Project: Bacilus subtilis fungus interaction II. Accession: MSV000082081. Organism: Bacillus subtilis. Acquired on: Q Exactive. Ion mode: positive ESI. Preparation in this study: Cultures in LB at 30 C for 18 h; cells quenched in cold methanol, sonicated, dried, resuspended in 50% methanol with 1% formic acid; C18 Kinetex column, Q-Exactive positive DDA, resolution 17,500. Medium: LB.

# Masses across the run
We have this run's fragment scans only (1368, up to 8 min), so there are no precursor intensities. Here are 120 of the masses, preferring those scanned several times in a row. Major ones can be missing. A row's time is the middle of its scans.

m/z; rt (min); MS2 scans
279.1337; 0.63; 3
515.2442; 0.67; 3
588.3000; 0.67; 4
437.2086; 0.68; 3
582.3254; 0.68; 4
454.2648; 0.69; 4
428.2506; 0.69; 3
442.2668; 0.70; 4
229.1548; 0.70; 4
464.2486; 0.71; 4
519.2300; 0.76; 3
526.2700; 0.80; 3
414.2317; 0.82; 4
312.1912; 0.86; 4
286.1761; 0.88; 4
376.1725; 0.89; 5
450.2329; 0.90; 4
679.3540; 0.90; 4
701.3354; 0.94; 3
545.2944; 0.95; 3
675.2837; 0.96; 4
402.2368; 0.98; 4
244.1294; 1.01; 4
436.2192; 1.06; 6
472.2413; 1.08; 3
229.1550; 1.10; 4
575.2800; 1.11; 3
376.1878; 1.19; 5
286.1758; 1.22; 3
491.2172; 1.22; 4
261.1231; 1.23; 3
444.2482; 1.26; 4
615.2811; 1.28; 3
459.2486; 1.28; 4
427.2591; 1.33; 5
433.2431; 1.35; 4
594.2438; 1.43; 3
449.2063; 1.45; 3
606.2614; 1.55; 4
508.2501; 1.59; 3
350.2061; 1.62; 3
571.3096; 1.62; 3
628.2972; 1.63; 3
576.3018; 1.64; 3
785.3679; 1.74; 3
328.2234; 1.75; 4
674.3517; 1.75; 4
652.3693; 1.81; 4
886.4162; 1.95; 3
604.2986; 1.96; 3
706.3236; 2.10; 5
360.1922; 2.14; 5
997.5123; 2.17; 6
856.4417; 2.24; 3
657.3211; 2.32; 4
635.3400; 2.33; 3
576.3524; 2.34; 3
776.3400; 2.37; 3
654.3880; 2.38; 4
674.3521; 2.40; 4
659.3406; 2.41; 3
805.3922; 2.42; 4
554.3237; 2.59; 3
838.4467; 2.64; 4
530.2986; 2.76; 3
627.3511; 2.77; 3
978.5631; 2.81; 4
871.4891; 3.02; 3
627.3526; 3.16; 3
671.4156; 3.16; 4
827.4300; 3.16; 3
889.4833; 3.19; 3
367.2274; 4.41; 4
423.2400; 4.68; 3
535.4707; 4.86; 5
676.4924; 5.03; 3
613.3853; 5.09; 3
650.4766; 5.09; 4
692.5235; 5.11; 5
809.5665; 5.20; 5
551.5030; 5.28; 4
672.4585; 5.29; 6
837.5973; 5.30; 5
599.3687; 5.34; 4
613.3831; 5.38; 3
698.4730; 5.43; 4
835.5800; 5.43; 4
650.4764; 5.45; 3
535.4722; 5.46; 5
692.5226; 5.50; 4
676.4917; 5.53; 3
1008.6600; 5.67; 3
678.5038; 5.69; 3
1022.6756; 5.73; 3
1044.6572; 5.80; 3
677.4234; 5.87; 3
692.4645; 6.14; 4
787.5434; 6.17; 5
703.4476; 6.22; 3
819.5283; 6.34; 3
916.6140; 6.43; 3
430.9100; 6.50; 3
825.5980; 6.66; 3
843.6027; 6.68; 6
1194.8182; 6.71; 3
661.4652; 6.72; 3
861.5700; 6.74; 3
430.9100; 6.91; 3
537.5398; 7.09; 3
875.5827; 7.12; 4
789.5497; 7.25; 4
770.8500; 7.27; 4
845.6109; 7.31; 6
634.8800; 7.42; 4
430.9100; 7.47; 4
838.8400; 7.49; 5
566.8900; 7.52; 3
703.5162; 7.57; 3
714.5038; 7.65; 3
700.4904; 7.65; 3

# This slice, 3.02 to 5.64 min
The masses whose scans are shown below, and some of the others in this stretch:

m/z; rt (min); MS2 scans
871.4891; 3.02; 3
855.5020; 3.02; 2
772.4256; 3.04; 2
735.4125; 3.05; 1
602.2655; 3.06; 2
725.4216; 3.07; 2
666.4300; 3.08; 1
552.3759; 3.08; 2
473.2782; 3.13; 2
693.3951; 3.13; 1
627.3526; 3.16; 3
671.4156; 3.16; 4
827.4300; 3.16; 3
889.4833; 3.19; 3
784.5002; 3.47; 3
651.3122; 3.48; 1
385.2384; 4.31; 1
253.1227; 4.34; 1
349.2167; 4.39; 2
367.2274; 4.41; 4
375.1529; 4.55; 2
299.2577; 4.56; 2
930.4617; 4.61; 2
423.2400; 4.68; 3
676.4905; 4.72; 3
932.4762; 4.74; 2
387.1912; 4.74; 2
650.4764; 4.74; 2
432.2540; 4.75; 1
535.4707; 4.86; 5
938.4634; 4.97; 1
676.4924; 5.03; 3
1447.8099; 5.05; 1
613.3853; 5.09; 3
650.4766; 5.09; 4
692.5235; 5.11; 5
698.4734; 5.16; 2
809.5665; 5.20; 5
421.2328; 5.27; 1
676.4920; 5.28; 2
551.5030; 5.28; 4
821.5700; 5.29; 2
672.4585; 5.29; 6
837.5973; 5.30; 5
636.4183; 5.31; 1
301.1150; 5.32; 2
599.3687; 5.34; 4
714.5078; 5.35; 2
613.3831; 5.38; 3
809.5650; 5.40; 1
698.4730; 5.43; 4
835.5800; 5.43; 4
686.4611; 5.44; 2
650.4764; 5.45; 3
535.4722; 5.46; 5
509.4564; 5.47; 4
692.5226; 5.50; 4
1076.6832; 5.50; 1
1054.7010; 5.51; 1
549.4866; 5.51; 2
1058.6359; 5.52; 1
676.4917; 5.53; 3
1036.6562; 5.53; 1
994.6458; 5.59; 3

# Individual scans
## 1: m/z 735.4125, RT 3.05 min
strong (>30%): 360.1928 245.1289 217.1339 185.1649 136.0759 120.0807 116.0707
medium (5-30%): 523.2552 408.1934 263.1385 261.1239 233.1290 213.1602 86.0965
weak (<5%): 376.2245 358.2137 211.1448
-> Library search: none. Formula: undetermined. By mass alone: 136.0759 C8H10NO+, 120.0807 C8H10N+, 116.0707 C5H10NO2+, 86.0965 C5H12N+. Possible markers: 136.0759 (tyrosine immonium), 120.0807 (phenylalanine immonium), 86.0965 (leucine or isoleucine immonium).

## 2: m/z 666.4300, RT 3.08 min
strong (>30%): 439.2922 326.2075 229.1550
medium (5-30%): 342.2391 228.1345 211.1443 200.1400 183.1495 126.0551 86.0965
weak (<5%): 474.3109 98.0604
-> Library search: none. Formula: undetermined. By mass alone: 126.0551 C6H8NO2+, 86.0965 C5H12N+. Possible markers: 86.0965 (leucine or isoleucine immonium).

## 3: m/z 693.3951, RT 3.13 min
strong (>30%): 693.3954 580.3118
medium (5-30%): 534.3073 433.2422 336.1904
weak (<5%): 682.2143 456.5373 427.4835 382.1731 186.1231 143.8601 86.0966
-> C35H54N6NaO7+; most likely C35H54N6O7 as [M+Na]+. No structure assigned. Confidence 0.97. Class: Polypeptides.
Peak assignments: m/z 86.0966 C5H12N+; m/z 186.1231 C8H16N3O2+; m/z 336.1904 C15H27N3NaO4+; m/z 580.3118 C29H43N5NaO6+; m/z 693.3954 C35H54N6NaO7+ (precursor)
Chance of each structure for C35H54N6O7 [M+Na]+: CC(C)CC(NC(=O)C(Cc1ccccc1)NC(=O)C1CCCN1C(=O)C1CCCN1C(=O)C(NC(=O)C(N)C(C)C)C(C)C)C(=O)O: 45%; CCC(C)C(NC(=O)C(Cc1ccccc1)NC(=O)C1CCCN1C(=O)C1CCCN1C(=O)C(NC(=O)C(N)C(C)C)C(C)C)C(=O)O (in silico): 5%; other: 50%

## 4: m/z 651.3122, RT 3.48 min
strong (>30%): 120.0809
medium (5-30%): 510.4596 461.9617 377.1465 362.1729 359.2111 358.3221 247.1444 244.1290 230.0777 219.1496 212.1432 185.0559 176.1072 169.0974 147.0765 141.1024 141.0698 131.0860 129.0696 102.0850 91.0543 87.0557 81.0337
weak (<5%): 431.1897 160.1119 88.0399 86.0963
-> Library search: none. Formula: undetermined. By mass alone: 169.0974 C8H13N2O2+, 147.0765 C5H11N2O3+, 141.1024 C7H13N2O+, 141.0698 C11H9+, 131.0860 C10H11+, 129.0696 C10H9+, 120.0809 C8H10N+, 91.0543 C7H7+, 87.0557 C3H7N2O+, 81.0337 C5H5O+. Possible markers: 120.0809 (phenylalanine immonium).

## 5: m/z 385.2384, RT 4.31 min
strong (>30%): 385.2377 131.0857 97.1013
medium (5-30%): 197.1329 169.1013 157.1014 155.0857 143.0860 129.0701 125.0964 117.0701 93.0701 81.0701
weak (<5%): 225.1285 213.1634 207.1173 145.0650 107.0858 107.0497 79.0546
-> The ion is C24H33O4+. Confidence 1.00.
Peak assignments: m/z 79.0546 C6H7+; m/z 81.0701 C6H9+; m/z 93.0701 C7H9+; m/z 97.1013 C7H13+; m/z 107.0497 C7H7O+; m/z 107.0858 C8H11+; m/z 117.0701 C9H9+; m/z 125.0964 C8H13O+; m/z 129.0701 C10H9+; m/z 131.0857 C10H11+; m/z 143.0860 C11H11+; m/z 145.0650 C10H9O+; m/z 155.0857 C12H11+; m/z 157.1014 C12H13+; m/z 169.1013 C13H13+; m/z 197.1329 C15H17+; m/z 207.1173 C16H15+; m/z 213.1634 C16H21+; m/z 225.1285 C16H17O+; m/z 385.2377 C24H33O4+ (precursor)

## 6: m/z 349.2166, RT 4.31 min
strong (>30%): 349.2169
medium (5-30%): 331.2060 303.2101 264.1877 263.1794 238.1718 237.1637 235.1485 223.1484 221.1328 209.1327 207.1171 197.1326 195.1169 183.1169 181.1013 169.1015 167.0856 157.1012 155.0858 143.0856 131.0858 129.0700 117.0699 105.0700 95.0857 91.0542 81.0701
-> The ion is C24H29O2+. Confidence 0.99.
Peak assignments: m/z 81.0701 C6H9+; m/z 91.0542 C7H7+; m/z 95.0857 C7H11+; m/z 105.0700 C8H9+; m/z 117.0699 C9H9+; m/z 129.0700 C10H9+; m/z 131.0858 C10H11+; m/z 143.0856 C11H11+; m/z 155.0858 C12H11+; m/z 157.1012 C12H13+; m/z 167.0856 C13H11+; m/z 169.1015 C13H13+; m/z 181.1013 C14H13+; m/z 183.1169 C14H15+; m/z 195.1169 C15H15+; m/z 197.1326 C15H17+; m/z 207.1171 C16H15+; m/z 209.1327 C16H17+; m/z 221.1328 C17H17+; m/z 223.1484 C17H19+; m/z 235.1485 C18H19+; m/z 237.1637 C18H21+; m/z 238.1718 C18H22+•; m/z 263.1794 C20H23+; m/z 264.1877 C20H24+•; m/z 303.2101 C23H27+; m/z 331.2060 C24H27O+; m/z 349.2169 C24H29O2+ (precursor)

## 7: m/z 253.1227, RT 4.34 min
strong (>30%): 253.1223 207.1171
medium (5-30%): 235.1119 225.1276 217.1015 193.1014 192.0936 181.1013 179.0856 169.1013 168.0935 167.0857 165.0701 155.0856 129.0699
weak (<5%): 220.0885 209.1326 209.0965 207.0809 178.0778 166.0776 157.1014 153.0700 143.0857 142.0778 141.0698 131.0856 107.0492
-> The ion is C17H17O2+. Confidence 0.99.
Peak assignments: m/z 107.0492 C7H7O+; m/z 129.0699 C10H9+; m/z 131.0856 C10H11+; m/z 141.0698 C11H9+; m/z 143.0857 C11H11+; m/z 153.0700 C12H9+; m/z 155.0856 C12H11+; m/z 157.1014 C12H13+; m/z 165.0701 C13H9+; m/z 167.0857 C13H11+; m/z 168.0935 C13H12+•; m/z 169.1013 C13H13+; m/z 179.0856 C14H11+; m/z 181.1013 C14H13+; m/z 192.0936 C15H12+•; m/z 193.1014 C15H13+; m/z 207.0809 C15H11O+; m/z 207.1171 C16H15+; m/z 209.0965 C15H13O+; m/z 209.1326 C16H17+; m/z 217.1015 C17H13+; m/z 225.1276 C16H17O+; m/z 235.1119 C17H15O+; m/z 253.1223 C17H17O2+ (precursor)

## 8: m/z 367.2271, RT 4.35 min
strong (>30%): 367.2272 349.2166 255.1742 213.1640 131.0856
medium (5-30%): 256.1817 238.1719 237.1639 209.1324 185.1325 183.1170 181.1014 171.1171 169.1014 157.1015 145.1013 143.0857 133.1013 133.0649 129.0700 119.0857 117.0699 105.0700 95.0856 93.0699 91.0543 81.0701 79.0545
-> The ion is C24H31O3+. Confidence 1.00.
Peak assignments: m/z 79.0545 C6H7+; m/z 81.0701 C6H9+; m/z 91.0543 C7H7+; m/z 93.0699 C7H9+; m/z 95.0856 C7H11+; m/z 105.0700 C8H9+; m/z 117.0699 C9H9+; m/z 119.0857 C9H11+; m/z 129.0700 C10H9+; m/z 131.0856 C10H11+; m/z 133.0649 C9H9O+; m/z 133.1013 C10H13+; m/z 143.0857 C11H11+; m/z 145.1013 C11H13+; m/z 157.1015 C12H13+; m/z 169.1014 C13H13+; m/z 171.1171 C13H15+; m/z 181.1014 C14H13+; m/z 183.1170 C14H15+; m/z 185.1325 C14H17+; m/z 209.1324 C16H17+; m/z 213.1640 C16H21+; m/z 237.1639 C18H21+; m/z 238.1719 C18H22+•; m/z 255.1742 C18H23O+; m/z 256.1817 C18H24O+•; m/z 349.2166 C24H29O2+; m/z 367.2272 C24H31O3+ (precursor)

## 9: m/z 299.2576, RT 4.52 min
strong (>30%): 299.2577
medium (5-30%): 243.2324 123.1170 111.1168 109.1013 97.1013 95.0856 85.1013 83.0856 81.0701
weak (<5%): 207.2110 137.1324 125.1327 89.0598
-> The ion is C18H35O3+. Confidence 1.00.
Peak assignments: m/z 81.0701 C6H9+; m/z 83.0856 C6H11+; m/z 85.1013 C6H13+; m/z 95.0856 C7H11+; m/z 97.1013 C7H13+; m/z 109.1013 C8H13+; m/z 111.1168 C8H15+; m/z 123.1170 C9H15+; m/z 125.1327 C9H17+; m/z 137.1324 C10H17+; m/z 207.2110 C15H27+; m/z 243.2324 C15H31O2+; m/z 299.2577 C18H35O3+ (precursor)

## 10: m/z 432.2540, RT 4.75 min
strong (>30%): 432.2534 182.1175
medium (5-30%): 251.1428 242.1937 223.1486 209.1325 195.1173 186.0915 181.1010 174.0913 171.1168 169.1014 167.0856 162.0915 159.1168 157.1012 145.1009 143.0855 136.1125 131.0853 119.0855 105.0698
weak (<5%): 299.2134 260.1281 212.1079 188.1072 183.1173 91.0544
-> The ion is C28H34NO3+. Confidence 0.96.
Peak assignments: m/z 91.0544 C7H7+; m/z 105.0698 C8H9+; m/z 119.0855 C9H11+; m/z 131.0853 C10H11+; m/z 136.1125 C9H14N+; m/z 143.0855 C11H11+; m/z 145.1009 C11H13+; m/z 157.1012 C12H13+; m/z 159.1168 C12H15+; m/z 162.0915 C10H12NO+; m/z 167.0856 C13H11+; m/z 169.1014 C13H13+; m/z 171.1168 C13H15+; m/z 174.0913 C11H12NO+; m/z 181.1010 C14H13+; m/z 182.1175 C10H16NO2+; m/z 183.1173 C14H15+; m/z 186.0915 C12H12NO+; m/z 188.1072 C12H14NO+; m/z 195.1173 C15H15+; m/z 209.1325 C16H17+; m/z 212.1079 C14H14NO+; m/z 223.1486 C17H19+; m/z 251.1428 C18H19O+; m/z 260.1281 C15H18NO3+; m/z 432.2534 C28H34NO3+ (precursor)

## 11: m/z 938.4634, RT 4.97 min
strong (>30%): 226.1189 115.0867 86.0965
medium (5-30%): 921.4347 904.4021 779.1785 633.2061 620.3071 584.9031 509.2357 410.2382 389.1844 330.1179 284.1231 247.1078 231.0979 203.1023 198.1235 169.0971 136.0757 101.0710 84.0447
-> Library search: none. Formula: undetermined. By mass alone: 169.0971 C8H13N2O2+, 136.0757 C8H10NO+, 115.0867 C5H11N2O+, 101.0710 C4H9N2O+, 86.0965 C5H12N+, 84.0447 C4H6NO+. Possible markers: 136.0757 (tyrosine immonium), 86.0965 (leucine or isoleucine immonium).

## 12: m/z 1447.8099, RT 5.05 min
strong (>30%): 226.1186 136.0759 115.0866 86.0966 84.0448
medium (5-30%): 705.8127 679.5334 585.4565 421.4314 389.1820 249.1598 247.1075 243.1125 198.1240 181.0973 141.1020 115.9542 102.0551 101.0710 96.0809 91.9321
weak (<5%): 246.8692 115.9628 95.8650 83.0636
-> The ion is C72H111N12O19+. Confidence 0.98. Class: Peptidomimetics.
Peak assignments: m/z 84.0448 C4H6NO+; m/z 86.0966 C5H12N+; m/z 96.0809 C6H10N+; m/z 101.0710 C4H9N2O+; m/z 102.0551 C4H8NO2+; m/z 115.0866 C5H11N2O+; m/z 136.0759 C8H10NO+; m/z 141.1020 C7H13N2O+; m/z 181.0973 C9H13N2O2+; m/z 198.1240 C9H16N3O2+; m/z 226.1186 C10H16N3O3+; m/z 243.1125 C14H15N2O2+; m/z 247.1075 C13H15N2O3+; m/z 249.1598 C14H21N2O2+

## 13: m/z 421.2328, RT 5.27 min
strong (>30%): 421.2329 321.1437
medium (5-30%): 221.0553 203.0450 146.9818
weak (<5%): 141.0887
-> C18H39NaO7P+; most likely C18H39O7P as [M+Na]+. No structure assigned. Confidence 1.00. Class: Organic phosphoric acids and derivatives.
Peak assignments: m/z 141.0887 C6H14NaO2+; m/z 146.9818 C2H5NaO4P+; m/z 203.0450 C6H13NaO4P+; m/z 221.0553 C6H15NaO5P+; m/z 321.1437 C12H27NaO6P+; m/z 421.2329 C18H39NaO7P+ (precursor)
Chance of each structure for C18H39O7P [M+Na]+: Tri(butoxyethyl)phosphate, CCCCOCCOP(=O)(OCCOCCCC)OCCOCCCC: 17%; other: 83%

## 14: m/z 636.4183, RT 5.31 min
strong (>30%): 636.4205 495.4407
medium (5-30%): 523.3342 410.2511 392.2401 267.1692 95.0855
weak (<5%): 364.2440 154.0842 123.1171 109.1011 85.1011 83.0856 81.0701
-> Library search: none. Formula: undetermined. By mass alone: 123.1171 C9H15+, 109.1011 C8H13+, 95.0855 C7H11+, 85.1011 C6H13+, 83.0856 C6H11+, 81.0701 C6H9+.

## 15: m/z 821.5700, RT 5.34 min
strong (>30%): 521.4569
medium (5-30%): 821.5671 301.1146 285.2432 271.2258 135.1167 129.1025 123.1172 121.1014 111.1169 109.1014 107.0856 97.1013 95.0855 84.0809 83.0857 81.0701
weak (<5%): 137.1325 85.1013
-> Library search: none. Formula: undetermined. By mass alone: 135.1167 C10H15+, 129.1025 C6H13N2O+, 123.1172 C9H15+, 121.1014 C9H13+, 111.1169 C8H15+, 109.1014 C8H13+, 107.0856 C8H11+, 97.1013 C7H13+, 95.0855 C7H11+, 84.0809 C5H10N+, 83.0857 C6H11+, 81.0701 C6H9+.

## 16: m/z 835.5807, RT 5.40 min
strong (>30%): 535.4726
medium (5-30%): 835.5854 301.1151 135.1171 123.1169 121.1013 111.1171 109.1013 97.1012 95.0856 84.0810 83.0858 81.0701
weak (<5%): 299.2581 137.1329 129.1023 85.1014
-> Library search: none. Formula: undetermined. By mass alone: 135.1171 C10H15+, 123.1169 C9H15+, 121.1013 C9H13+, 111.1171 C8H15+, 109.1013 C8H13+, 97.1012 C7H13+, 95.0856 C7H11+, 84.0810 C5H10N+, 83.0858 C6H11+, 81.0701 C6H9+.

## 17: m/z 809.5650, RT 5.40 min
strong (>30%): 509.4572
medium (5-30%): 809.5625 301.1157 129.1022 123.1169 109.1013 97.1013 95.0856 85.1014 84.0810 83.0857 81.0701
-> C41H82N2O11P+; most likely C41H81N2O11P as [M+H]+. No structure assigned. Confidence 0.90. Class: Glycerophospholipids.
Peak assignments: m/z 81.0701 C6H9+; m/z 83.0857 C6H11+; m/z 84.0810 C5H10N+; m/z 85.1014 C6H13+; m/z 95.0856 C7H11+; m/z 97.1013 C7H13+; m/z 109.1013 C8H13+; m/z 123.1169 C9H15+; m/z 129.1022 C6H13N2O+; m/z 301.1157 C9H22N2O7P+; m/z 509.4572 C32H61O4+; m/z 809.5625 C41H82N2O11P+ (precursor)
Chance of each structure for C41H81N2O11P [M+H]+: CCCCCCCCCCCCCCC(=O)OCC(COP(=O)(O)OCC(O)COC(=O)C(N)CCCCN)OC(=O)CCCCCCCCCCCCC: 29%; CCCCCCCCCCCCCCC(=O)OC(COC(=O)CCCCCCCCCCCCC)COP(=O)(O)OCC(O)COC(=O)C(N)CCCCN (in silico): 13%; other: 58%

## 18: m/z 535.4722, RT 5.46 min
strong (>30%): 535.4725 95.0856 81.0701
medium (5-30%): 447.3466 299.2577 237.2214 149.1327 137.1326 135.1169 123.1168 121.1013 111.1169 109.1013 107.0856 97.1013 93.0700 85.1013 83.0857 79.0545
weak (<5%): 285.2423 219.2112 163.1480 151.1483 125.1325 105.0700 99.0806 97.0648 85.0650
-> The ion is C34H63O4+. Confidence 0.99. Class: Glycerolipids.
Peak assignments: m/z 79.0545 C6H7+; m/z 81.0701 C6H9+; m/z 83.0857 C6H11+; m/z 85.0650 C5H9O+; m/z 85.1013 C6H13+; m/z 93.0700 C7H9+; m/z 95.0856 C7H11+; m/z 97.0648 C6H9O+; m/z 97.1013 C7H13+; m/z 99.0806 C6H11O+; m/z 105.0700 C8H9+; m/z 107.0856 C8H11+; m/z 109.1013 C8H13+; m/z 111.1169 C8H15+; m/z 121.1013 C9H13+; m/z 123.1168 C9H15+; m/z 125.1325 C9H17+; m/z 135.1169 C10H15+; m/z 137.1326 C10H17+; m/z 149.1327 C11H17+; m/z 151.1483 C11H19+; m/z 163.1480 C12H19+; m/z 219.2112 C16H27+; m/z 237.2214 C16H29O+; m/z 285.2423 C17H33O3+; m/z 299.2577 C18H35O3+; m/z 535.4725 C34H63O4+ (precursor)

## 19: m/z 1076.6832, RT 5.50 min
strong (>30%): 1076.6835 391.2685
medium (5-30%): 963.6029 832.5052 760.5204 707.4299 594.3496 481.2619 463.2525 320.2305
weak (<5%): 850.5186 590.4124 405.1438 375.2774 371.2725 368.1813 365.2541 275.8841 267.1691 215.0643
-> The ion is C53H95N7NaO14+. Confidence 0.93. Class: Carboxylic acids and derivatives.
Peak assignments: m/z 215.0643 C6H12N2NaO5+; m/z 375.2774 C24H36N2Na+; m/z 707.4299 C32H64N2NaO13+; m/z 850.5186 C43H72N5O12+; m/z 1076.6835 C53H95N7NaO14+ (precursor)

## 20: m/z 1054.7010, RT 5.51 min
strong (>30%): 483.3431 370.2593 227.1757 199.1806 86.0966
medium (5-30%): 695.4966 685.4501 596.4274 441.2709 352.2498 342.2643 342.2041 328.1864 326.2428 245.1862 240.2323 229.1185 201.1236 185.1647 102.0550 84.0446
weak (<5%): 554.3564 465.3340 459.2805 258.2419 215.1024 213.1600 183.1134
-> [M+H]+ of C53H95N7O14; a weak lead is CCC(C)CCCCCCCCC(O)CC(=O)NC(CCC(=O)O)C(=O)NC(CC(C)C)C(=O)NC(CC(C)C)C(=O)NC(C(=O)NC(CC(=O)O)C(=O)NC(CC(C)C)C(=O)NC(CC(C)C)C(=O)O)C(C)C or something close to it. Confidence 0.52. Class: Carboxylic acids and derivatives.
Peak assignments: m/z 84.0446 C4H6NO+; m/z 86.0966 C5H12N+; m/z 102.0550 C4H8NO2+; m/z 183.1134 C9H15N2O2+; m/z 185.1647 C10H21N2O+; m/z 199.1806 C11H23N2O+; m/z 201.1236 C9H17N2O3+; m/z 213.1600 C11H21N2O2+; m/z 215.1024 C9H15N2O4+; m/z 227.1757 C12H23N2O2+; m/z 229.1185 C10H17N2O4+; m/z 240.2323 C15H30NO+; m/z 245.1862 C12H25N2O3+; m/z 328.1864 C15H26N3O5+; m/z 342.2041 C17H24N7O+; m/z 342.2643 C19H36NO4+; m/z 352.2498 C21H30N5+; m/z 370.2593 C20H36NO5+; m/z 483.3431 C26H47N2O6+
Chance of each structure for C53H95N7O14 [M+H]+: CCC(C)CCCCCCCCC(O)CC(=O)NC(CCC(=O)O)C(=O)NC(CC(C)C)C(=O)NC(CC(C)C)C(=O)NC(C(=O)NC(CC(=O)O)C(=O)NC(CC(C)C)C(=O)NC(CC(C)C)C(=O)O)C(C)C: 19%; CC(C)CCCCCCCCCC(O)CC(=O)NC(CCC(=O)O)C(=O)NC(CC(C)C)C(=O)NC(CC(C)C)C(=O)NC(C(=O)NC(CC(=O)O)C(=O)NC(CC(C)C)C(=O)NC(CC(C)C)C(=O)O)C(C)C: 12%; Gageostatin B, CCC(C)CC(C)CCCCCC(O)CC(=O)NC(CCC(=O)O)C(=O)NC(CC(C)C)C(=O)NC(CC(C)C)C(=O)NC(C(=O)NC(CC(=O)O)C(=O)NC(CC(C)C)C(=O)NC(CC(C)C)C(=O)O)C(C)C: 5%; other: 64%

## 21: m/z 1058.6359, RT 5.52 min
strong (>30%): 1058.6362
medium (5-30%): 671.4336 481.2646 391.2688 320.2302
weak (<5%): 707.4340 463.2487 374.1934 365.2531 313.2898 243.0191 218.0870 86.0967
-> C52H89N7NaO14+; most likely C52H89N7O14 as [M+Na]+. No structure assigned. Confidence 0.84. Class: Peptidomimetics.
Peak assignments: m/z 86.0967 C5H12N+; m/z 313.2898 C23H37+; m/z 320.2302 C13H30N5O4+; m/z 1058.6362 C52H89N7NaO14+ (precursor)

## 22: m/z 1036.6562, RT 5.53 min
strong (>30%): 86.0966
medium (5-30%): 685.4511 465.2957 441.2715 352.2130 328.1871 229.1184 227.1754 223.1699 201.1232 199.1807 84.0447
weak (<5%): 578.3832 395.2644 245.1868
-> Appears at about the same time as scan 21, and together they fit one molecule, C52H89N7O14, as [M+Na]+ there and [M+H]+ here. The ion is then C52H90N7O14+.
Peak assignments: m/z 84.0447 C4H6NO+; m/z 86.0966 C5H12N+; m/z 199.1807 C11H23N2O+; m/z 201.1232 C9H17N2O3+; m/z 223.1699 C14H23O2+; m/z 227.1754 C12H23N2O2+; m/z 229.1184 C10H17N2O4+; m/z 245.1868 C12H25N2O3+; m/z 328.1871 C15H26N3O5+; m/z 395.2644 C19H39O8+; m/z 441.2715 C21H37N4O6+; m/z 465.2957 C25H41N2O6+

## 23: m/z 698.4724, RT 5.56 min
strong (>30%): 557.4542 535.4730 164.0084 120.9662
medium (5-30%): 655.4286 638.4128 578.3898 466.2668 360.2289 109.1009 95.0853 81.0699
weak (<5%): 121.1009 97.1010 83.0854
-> C36H70NNaO8P+; most likely C36H70NO8P as [M+Na]+. No structure assigned. Confidence 0.95. Class: Glycerophospholipids.
Peak assignments: m/z 81.0699 C6H9+; m/z 83.0854 C6H11+; m/z 95.0853 C7H11+; m/z 97.1010 C7H13+; m/z 109.1009 C8H13+; m/z 121.1009 C9H13+; m/z 164.0084 C2H8NNaO4P+; m/z 360.2289 C16H36NNaO4P+; m/z 535.4730 C34H63O4+; m/z 557.4542 C34H62NaO4+

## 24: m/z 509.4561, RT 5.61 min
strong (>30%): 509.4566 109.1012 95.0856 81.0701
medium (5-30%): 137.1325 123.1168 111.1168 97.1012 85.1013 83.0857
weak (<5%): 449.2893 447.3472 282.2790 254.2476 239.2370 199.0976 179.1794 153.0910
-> Ion formula probably C32H61O4+. May be an in-source fragment. Confidence 0.81.
Peak assignments: m/z 81.0701 C6H9+; m/z 83.0857 C6H11+; m/z 85.1013 C6H13+; m/z 95.0856 C7H11+; m/z 97.1012 C7H13+; m/z 109.1012 C8H13+; m/z 111.1168 C8H15+; m/z 123.1168 C9H15+; m/z 137.1325 C10H17+; m/z 153.0910 C9H13O2+; m/z 179.1794 C13H23+; m/z 199.0976 C10H15O4+; m/z 239.2370 C16H31O+; m/z 509.4566 C32H61O4+ (precursor)

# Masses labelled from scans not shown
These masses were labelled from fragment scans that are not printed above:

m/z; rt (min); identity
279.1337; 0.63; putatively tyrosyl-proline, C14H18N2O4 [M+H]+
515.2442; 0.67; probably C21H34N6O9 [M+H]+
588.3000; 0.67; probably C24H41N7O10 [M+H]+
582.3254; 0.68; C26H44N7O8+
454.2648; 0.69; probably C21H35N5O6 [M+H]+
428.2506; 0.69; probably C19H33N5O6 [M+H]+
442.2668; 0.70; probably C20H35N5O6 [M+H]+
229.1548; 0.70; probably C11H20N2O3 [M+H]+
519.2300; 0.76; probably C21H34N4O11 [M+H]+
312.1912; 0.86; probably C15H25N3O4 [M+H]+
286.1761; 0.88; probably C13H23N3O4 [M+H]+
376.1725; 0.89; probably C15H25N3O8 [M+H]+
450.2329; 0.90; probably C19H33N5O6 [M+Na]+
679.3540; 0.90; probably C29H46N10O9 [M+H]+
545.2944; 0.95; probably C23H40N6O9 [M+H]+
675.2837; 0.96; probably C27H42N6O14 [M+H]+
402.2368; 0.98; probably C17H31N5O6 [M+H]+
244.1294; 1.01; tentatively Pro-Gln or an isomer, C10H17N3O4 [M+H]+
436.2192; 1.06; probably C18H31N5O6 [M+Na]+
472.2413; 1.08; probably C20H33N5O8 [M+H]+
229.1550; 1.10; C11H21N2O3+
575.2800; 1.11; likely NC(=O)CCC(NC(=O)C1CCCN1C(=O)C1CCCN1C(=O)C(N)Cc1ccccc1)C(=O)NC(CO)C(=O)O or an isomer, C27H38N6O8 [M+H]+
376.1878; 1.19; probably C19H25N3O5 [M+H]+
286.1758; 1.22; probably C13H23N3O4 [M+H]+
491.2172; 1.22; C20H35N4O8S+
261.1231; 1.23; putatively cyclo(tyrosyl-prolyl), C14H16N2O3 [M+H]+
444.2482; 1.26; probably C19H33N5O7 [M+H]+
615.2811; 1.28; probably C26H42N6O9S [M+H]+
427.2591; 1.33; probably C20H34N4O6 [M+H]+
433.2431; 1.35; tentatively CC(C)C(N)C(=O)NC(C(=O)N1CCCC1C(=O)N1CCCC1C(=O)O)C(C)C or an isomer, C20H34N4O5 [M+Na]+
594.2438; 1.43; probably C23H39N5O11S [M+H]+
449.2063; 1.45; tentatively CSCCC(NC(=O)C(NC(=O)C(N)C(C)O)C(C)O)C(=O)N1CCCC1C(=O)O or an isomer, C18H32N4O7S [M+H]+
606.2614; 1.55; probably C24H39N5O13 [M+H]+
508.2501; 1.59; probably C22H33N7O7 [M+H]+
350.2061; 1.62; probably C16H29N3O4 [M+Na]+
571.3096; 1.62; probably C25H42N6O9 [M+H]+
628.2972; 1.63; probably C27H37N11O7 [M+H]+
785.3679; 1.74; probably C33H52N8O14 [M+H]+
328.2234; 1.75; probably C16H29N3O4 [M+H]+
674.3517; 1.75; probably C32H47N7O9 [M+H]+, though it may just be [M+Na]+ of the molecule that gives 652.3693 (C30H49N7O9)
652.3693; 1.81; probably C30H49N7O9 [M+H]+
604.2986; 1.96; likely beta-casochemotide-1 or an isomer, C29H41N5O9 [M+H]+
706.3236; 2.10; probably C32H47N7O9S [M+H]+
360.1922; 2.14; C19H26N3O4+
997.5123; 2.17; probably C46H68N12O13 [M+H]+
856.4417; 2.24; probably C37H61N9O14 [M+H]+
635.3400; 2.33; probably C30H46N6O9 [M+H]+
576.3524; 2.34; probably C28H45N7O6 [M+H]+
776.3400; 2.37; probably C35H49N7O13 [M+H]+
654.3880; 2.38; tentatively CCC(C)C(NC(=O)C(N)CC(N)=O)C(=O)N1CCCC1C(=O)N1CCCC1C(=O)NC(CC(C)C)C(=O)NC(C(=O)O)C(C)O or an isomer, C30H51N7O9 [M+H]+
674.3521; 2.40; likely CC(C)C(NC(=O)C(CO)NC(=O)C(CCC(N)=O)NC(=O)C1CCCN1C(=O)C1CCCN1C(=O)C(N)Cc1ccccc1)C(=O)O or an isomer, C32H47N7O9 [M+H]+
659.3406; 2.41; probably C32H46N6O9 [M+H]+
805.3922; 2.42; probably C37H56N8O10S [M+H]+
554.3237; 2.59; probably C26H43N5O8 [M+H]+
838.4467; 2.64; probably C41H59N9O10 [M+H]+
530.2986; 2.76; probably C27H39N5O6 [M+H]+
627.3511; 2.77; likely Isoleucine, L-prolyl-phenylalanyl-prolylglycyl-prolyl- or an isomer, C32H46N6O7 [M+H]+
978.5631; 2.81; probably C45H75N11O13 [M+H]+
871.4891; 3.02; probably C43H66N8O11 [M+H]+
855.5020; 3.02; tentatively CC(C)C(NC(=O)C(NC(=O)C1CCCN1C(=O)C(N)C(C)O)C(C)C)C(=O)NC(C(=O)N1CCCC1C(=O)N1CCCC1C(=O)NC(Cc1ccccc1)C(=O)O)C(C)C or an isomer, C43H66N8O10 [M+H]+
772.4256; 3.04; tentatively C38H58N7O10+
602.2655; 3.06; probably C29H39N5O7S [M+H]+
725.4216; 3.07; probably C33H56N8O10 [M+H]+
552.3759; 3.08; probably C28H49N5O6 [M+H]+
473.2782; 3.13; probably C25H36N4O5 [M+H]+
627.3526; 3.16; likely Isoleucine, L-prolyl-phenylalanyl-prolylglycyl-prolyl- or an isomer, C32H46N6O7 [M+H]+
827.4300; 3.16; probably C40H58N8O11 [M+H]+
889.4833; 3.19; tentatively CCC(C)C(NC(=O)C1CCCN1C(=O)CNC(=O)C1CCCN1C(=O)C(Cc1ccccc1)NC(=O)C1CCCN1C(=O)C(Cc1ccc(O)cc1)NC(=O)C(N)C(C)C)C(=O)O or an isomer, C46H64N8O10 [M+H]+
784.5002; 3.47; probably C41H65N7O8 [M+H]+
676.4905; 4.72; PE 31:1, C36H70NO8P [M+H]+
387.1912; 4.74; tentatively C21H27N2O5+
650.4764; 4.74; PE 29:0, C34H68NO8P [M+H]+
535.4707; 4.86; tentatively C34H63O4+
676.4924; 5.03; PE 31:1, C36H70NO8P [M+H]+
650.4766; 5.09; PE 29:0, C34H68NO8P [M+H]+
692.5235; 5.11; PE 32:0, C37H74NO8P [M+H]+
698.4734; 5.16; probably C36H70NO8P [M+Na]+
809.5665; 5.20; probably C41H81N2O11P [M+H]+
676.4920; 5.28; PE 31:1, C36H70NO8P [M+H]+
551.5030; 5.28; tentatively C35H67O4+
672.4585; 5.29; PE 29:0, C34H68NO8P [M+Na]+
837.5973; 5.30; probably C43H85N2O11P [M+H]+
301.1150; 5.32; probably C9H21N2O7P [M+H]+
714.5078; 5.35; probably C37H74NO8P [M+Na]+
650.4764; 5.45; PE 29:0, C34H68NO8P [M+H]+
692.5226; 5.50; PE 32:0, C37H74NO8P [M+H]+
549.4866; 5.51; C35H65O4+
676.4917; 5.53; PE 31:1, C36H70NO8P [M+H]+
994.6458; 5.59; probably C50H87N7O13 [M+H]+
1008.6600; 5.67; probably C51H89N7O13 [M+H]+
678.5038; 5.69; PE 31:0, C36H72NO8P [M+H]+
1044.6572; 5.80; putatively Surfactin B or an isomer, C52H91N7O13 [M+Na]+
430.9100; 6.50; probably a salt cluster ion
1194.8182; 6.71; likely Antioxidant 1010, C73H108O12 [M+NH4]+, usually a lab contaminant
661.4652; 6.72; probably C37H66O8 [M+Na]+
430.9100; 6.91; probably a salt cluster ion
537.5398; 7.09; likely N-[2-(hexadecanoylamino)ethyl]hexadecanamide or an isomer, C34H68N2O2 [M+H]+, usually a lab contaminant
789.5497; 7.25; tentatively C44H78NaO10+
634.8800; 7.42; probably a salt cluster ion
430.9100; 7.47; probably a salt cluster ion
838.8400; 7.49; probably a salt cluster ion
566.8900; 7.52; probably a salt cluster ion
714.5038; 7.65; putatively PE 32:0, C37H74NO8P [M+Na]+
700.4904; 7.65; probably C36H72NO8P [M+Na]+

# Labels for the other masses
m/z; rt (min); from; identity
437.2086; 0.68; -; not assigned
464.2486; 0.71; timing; probably [M+Na]+ of the molecule that gives 442.2668 (C20H35N5O6)
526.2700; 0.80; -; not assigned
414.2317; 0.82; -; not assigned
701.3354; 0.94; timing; probably [M+Na]+ of the molecule that gives 679.3540 (C29H46N10O9)
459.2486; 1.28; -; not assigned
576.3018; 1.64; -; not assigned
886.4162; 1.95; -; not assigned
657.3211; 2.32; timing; probably [M+Na]+ of the molecule that gives 635.3400 (C30H46N6O9)
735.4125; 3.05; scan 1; not assigned
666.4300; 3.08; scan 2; not assigned
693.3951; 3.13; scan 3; probably C35H54N6O7 [M+Na]+
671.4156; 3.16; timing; probably [M+H]+ of the molecule that gives 693.3951 (C35H54N6O7)
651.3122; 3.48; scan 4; not assigned
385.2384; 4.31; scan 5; C24H33O4+
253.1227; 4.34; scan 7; C17H17O2+
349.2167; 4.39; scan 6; C24H29O2+
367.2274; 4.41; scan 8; C24H31O3+
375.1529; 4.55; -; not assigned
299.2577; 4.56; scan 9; C18H35O3+
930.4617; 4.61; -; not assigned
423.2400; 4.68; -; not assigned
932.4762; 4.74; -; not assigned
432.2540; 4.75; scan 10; C28H34NO3+
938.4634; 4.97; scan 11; not assigned
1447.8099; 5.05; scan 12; C72H111N12O19+
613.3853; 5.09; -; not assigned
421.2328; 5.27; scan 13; probably C18H39O7P [M+Na]+
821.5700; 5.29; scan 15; not assigned
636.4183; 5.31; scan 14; not assigned
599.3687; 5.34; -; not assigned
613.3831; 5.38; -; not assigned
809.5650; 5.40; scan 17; probably C41H81N2O11P [M+H]+
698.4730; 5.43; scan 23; probably C36H70NO8P [M+Na]+
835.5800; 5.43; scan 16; not assigned
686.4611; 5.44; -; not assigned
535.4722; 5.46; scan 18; C34H63O4+
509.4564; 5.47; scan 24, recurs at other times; tentatively C32H61O4+ (perhaps background, or a peak's tail)
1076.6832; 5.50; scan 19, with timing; probably [M+Na]+ of the molecule that gives 1054.7010 (C53H95N7O14)
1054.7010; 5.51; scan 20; tentatively CCC(C)CCCCCCCCC(O)CC(=O)NC(CCC(=O)O)C(=O)NC(CC(C)C)C(=O)NC(CC(C)C)C(=O)NC(C(=O)NC(CC(=O)O)C(=O)NC(CC(C)C)C(=O)NC(CC(C)C)C(=O)O)C(C)C or an isomer, C53H95N7O14 [M+H]+
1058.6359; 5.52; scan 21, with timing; probably [M+Na]+ of the molecule that gives 1036.6562 (C52H89N7O14)
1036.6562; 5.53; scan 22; probably C52H89N7O14 [M+H]+
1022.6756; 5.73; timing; probably [M+H]+ of the molecule that gives 1044.6572 (putatively Surfactin B or an isomer)
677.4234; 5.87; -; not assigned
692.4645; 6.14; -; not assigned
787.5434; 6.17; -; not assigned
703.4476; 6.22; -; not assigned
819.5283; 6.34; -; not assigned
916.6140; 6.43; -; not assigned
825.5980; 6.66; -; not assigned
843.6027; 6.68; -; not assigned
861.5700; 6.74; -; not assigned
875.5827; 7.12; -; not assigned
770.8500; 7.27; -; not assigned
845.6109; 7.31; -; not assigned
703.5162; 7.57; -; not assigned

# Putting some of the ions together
- At 0.70 min, 2 masses probably come from one molecule, C20H35N5O6: 442.2668 [M+H]+ and 464.2486 [M+Na]+.
- At 0.90 min, 2 masses probably come from one molecule, C29H46N10O9: 679.3540 [M+H]+ and 701.3354 [M+Na]+.
- At 2.33 min, 2 masses probably come from one molecule, C30H46N6O9: 635.3400 [M+H]+ and 657.3211 [M+Na]+.
- At 3.13 min, 2 masses probably come from one molecule, C35H54N6O7: 693.3951 [M+Na]+ and 671.4156 [M+H]+.
- At 5.51 min, 2 masses probably come from one molecule, tentatively CCC(C)CCCCCCCCC(O)CC(=O)NC(CCC(=O)O)C(=O)NC(CC(C)C)C(=O)NC(CC(C)C)C(=O)NC(C(=O)NC(CC(=O)O)C(=O)NC(CC(C)C)C(=O)NC(CC(C)C)C(=O)O)C(C)C or an isomer (C53H95N7O14): 1054.7010 [M+H]+ and 1076.6832 [M+Na]+.
- At 5.53 min, 2 masses probably come from one molecule, C52H89N7O14: 1036.6562 [M+H]+ and 1058.6359 [M+Na]+.
- At 5.80 min, 2 masses probably come from one molecule, putatively Surfactin B or an isomer (C52H91N7O13): 1044.6572 [M+Na]+ and 1022.6756 [M+H]+.